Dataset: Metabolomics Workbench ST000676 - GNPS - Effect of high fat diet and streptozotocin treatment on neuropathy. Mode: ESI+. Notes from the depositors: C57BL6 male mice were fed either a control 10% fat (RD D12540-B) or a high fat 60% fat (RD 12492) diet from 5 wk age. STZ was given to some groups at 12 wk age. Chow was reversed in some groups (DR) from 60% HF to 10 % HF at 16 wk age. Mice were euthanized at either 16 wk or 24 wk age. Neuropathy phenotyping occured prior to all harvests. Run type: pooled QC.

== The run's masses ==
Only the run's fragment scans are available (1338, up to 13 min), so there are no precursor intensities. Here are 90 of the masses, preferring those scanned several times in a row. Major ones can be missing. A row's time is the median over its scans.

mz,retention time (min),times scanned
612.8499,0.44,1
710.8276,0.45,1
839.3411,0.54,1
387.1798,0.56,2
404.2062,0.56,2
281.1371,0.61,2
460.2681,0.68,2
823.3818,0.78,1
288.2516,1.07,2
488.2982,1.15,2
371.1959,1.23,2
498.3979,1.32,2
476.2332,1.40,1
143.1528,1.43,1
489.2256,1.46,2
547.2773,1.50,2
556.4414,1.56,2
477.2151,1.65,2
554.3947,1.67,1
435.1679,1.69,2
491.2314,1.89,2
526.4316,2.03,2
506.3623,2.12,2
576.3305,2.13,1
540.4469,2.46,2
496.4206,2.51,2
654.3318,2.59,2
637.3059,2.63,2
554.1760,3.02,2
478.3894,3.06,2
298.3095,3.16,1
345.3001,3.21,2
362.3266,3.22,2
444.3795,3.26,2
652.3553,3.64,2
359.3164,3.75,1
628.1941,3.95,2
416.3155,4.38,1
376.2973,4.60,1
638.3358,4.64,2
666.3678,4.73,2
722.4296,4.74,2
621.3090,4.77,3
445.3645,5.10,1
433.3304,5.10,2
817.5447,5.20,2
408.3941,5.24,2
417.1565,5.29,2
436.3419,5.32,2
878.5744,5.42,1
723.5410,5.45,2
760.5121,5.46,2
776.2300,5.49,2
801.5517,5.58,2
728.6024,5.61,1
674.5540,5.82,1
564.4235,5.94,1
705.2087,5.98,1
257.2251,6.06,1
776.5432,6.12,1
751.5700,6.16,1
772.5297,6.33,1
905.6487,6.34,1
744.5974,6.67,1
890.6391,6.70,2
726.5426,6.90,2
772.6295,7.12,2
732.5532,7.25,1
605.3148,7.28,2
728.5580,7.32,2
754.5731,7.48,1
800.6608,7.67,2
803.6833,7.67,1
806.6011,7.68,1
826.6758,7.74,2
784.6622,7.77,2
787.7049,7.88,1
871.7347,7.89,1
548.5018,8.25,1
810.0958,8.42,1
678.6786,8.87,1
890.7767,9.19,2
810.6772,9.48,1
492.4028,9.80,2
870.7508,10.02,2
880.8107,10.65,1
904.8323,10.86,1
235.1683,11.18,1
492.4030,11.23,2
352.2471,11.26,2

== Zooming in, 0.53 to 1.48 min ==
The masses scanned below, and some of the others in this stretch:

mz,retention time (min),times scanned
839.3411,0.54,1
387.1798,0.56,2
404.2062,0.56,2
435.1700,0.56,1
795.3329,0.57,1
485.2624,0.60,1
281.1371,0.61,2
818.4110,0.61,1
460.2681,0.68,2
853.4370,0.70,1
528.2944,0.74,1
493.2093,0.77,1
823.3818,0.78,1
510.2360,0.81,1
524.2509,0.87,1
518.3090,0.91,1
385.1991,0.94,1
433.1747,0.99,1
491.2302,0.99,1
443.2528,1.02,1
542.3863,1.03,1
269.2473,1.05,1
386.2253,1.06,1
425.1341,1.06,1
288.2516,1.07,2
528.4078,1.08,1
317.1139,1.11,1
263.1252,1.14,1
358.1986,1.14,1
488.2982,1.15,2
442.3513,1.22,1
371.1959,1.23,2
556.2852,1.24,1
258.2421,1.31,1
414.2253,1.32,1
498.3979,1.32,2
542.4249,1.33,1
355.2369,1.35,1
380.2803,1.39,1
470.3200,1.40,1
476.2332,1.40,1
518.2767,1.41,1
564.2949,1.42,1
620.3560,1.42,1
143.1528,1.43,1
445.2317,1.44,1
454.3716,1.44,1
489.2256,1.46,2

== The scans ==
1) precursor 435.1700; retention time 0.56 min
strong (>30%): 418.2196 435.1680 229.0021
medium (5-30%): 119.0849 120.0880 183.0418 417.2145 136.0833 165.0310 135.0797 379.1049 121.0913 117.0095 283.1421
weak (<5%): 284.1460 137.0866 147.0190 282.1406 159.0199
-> Tentative composition C19H33O7P2+.

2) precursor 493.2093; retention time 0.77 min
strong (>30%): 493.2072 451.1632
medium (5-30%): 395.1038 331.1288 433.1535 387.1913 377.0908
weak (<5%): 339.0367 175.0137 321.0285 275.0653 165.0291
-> Tentative composition C22H39O8P2+. This ion alone may not settle the call.
Peak assignments:
m/z 493.2072 C22H39O8P2+ (precursor)
m/z 451.1632 C19H33O8P2+ (loss of C3H6)
m/z 433.1535 C19H31O7P2+ (loss of C3H8O)
m/z 377.0908 C15H23O7P2+

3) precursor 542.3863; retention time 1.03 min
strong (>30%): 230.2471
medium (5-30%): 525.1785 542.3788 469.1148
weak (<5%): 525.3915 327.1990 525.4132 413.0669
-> Tentative formulas, best first: C30H56NO5S+ 0.09.

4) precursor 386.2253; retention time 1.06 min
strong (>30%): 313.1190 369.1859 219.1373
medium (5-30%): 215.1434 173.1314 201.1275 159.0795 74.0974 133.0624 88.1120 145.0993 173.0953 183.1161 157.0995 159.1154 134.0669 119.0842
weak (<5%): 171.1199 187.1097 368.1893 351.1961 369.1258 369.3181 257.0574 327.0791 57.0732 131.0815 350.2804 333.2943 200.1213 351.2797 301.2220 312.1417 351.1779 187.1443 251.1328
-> Fragments with one fitting formula: 173.1314 C13H17+, 88.1120 C5H14N+.

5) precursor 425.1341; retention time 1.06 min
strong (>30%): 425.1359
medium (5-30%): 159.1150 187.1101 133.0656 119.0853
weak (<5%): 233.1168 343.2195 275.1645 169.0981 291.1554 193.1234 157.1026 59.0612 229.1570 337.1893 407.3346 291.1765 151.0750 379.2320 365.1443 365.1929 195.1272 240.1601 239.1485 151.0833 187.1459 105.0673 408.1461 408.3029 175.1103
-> Fragments with one fitting formula: 119.0853 C9H11+, 59.0612 C2H7N2+.

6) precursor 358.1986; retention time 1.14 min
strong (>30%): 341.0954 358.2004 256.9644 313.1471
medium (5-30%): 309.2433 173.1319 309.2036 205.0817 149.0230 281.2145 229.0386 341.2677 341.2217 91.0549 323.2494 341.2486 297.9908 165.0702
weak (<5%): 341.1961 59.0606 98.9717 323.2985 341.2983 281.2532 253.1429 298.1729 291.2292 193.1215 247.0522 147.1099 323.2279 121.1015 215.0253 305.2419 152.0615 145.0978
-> Fragments with one fitting formula: 173.1319 C13H17+, 91.0549 C7H7+.

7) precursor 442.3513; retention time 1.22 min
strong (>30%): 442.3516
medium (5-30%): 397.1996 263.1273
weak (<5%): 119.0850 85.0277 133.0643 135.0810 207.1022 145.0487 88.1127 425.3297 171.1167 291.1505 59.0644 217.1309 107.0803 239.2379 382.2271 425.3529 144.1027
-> Tentative composition C25H48NO5+. The call may need more than this one scan.

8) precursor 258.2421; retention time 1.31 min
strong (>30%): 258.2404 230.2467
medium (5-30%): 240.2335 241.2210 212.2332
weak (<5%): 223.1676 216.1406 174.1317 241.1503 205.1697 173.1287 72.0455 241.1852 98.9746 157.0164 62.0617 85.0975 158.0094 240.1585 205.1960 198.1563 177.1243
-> Ion formula C15H32NO2+; adduct and structure open. A better scan would help confirm this.
Peak assignments:
m/z 258.2404 C15H32NO2+ (precursor)
m/z 230.2467 C14H32NO+ (loss of CO)

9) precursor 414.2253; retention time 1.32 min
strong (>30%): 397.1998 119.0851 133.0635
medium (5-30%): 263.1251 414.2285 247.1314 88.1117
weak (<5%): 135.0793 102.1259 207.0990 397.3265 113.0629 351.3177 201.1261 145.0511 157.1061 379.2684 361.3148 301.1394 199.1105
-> Likely formula C24H28O5 ([M+NH4]+, ion C24H32NO5+).
Peak assignments:
m/z 414.2285 C24H32NO5+ (precursor)
m/z 397.1998 C24H29O5+ (loss of NH3)
m/z 247.1314 C15H19O3+
m/z 135.0793 C9H11O+
m/z 133.0635 C9H9O+
m/z 119.0851 C9H11+

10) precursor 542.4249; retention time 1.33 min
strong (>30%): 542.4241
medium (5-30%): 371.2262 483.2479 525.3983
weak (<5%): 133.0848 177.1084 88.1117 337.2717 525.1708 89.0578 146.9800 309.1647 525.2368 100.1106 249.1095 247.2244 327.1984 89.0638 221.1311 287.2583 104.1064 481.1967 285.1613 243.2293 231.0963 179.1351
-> Tentative composition C27H60NO9+. A better scan would help confirm this.
Peak assignments:
m/z 542.4241 C27H60NO9+ (precursor)
m/z 525.3983 C27H57O9+ (loss of NH3)
m/z 371.2262 C16H35O9+
m/z 287.2583 C17H35O3+
m/z 221.1311 C17H17+
m/z 133.0848 C6H13O3+
Possible structures for C27H56O9 [M+NH4]+ (probability):
CCCCCCCCCCCOCCOCCOCCOCCOCCOCCOCCOCCO: 0.25
other: 0.75

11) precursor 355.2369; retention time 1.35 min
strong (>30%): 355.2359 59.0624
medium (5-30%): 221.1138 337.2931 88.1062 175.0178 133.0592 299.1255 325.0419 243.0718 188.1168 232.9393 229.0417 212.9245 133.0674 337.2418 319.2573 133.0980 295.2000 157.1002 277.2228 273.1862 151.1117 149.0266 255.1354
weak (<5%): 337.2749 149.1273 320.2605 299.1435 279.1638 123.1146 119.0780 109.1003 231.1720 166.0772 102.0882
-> Fragments with one fitting formula: 157.1002 C12H13+, 151.1117 C10H15O+.

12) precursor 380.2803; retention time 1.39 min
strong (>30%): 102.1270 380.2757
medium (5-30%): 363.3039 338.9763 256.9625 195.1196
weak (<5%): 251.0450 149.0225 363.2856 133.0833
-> Fragments with one fitting formula: 102.1270 C6H16N+. Tentative formulas, best first: C22H38NO4+ 0.23.

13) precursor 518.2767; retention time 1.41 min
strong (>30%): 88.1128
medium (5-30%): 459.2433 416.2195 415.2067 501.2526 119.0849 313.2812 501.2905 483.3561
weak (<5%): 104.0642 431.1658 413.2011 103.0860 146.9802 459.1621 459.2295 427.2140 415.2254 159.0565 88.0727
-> Fragments with one fitting formula: 119.0849 C9H11+, 88.1128 C5H14N+.

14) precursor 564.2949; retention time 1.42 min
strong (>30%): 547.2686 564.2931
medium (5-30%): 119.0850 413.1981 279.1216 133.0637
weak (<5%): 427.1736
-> Tentative composition C33H42NO7+.
Peak assignments:
m/z 564.2931 C33H42NO7+ (precursor)
m/z 547.2686 C33H39O7+ (loss of NH3)
m/z 413.1981 C27H27NO3+•
m/z 279.1216 C15H19O5+
m/z 133.0637 C9H9O+
m/z 119.0850 C9H11+

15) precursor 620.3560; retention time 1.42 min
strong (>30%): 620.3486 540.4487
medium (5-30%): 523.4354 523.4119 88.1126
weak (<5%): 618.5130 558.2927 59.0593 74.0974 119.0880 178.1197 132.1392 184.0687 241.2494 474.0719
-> Fragments with one fitting formula: 88.1126 C5H14N+, 59.0593 C2H7N2+.

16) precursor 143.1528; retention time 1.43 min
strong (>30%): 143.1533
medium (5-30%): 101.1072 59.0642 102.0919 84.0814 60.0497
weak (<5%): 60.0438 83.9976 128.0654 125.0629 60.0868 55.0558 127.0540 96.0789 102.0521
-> Likely formula C8H18N2 ([M+H]+, ion C8H19N2+).

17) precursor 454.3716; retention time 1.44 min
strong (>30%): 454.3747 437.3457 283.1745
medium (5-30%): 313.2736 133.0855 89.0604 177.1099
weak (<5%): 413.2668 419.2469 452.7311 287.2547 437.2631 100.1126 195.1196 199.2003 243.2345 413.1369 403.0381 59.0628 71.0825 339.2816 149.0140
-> Likely formula C23H48O7 ([M+NH4]+, ion C23H52NO7+). Class: Organooxygen compounds. A better scan would help confirm this.
Peak assignments:
m/z 454.3747 C23H52NO7+ (precursor)
m/z 437.3457 C23H49O7+ (loss of NH3)
m/z 283.1745 C12H27O7+
m/z 133.0855 C6H13O3+
m/z 89.0604 C4H9O2+
Possible structures for C23H48O7 [M+NH4]+ (probability):
CCCCCCCCCCCOCCOCCOCCOCCOCCOCCO: 0.36
other: 0.64

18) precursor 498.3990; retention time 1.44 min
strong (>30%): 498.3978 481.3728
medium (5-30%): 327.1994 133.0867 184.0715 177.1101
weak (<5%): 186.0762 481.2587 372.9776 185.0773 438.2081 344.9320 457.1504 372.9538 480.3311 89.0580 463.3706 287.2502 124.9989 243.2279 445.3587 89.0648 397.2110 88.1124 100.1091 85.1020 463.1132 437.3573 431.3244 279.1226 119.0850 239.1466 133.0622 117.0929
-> Likely formula C25H52O8 ([M+NH4]+, ion C25H56NO8+). A better scan would help confirm this.
Peak assignments:
m/z 498.3978 C25H56NO8+ (precursor)
m/z 481.3728 C25H53O8+ (loss of NH3)
m/z 327.1994 C14H31O8+
m/z 186.0762 C8H12NO4+

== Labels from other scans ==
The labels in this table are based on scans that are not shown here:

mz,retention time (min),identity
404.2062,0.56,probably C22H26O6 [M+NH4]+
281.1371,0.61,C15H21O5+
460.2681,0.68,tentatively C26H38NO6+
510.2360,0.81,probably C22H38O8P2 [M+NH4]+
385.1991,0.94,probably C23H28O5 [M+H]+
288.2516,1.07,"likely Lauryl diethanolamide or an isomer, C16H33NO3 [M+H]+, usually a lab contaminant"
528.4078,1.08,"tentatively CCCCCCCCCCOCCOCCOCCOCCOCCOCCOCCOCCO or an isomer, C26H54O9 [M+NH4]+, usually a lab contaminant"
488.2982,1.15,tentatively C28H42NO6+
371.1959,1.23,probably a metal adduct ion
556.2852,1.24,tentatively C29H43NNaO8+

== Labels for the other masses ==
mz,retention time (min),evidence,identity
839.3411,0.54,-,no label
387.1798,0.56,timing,probably [M+H]+ of the molecule that gives 404.2062 (C22H26O6)
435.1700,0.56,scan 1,tentatively C19H33O7P2+
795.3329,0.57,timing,probably [2M+Na]+ of the molecule that gives 404.2062 (C22H26O6)
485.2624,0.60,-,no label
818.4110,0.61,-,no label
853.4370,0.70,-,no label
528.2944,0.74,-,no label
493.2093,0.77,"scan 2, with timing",probably [M+H]+ of the molecule that gives 510.2360 (C22H38O8P2)
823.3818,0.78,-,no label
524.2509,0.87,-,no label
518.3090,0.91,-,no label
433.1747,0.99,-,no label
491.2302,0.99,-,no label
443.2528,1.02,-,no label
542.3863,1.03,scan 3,no label
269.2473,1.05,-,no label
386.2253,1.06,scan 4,no label
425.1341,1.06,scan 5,no label
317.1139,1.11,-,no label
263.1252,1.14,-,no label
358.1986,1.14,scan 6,no label
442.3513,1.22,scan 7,tentatively C25H48NO5+
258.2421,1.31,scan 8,probably C15H32NO2+
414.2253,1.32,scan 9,probably C24H28O5 [M+NH4]+
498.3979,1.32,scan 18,probably C25H52O8 [M+NH4]+
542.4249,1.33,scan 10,tentatively C27H60NO9+
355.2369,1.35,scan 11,no label
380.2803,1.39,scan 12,no label
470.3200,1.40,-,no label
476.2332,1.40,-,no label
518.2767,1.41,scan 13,no label
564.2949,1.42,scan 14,tentatively C33H42NO7+
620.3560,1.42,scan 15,no label
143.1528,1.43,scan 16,probably C8H18N2 [M+H]+
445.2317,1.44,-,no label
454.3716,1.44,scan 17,probably C23H48O7 [M+NH4]+
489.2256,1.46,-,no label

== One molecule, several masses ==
- At 0.56 min, 3 masses probably come from one molecule, C22H26O6: 404.2062 [M+NH4]+, 387.1798 [M+H]+ and 795.3329 [2M+Na]+.
- At 0.81 min, 2 masses probably come from one molecule, C22H38O8P2: 510.2360 [M+NH4]+ and 493.2093 [M+H]+.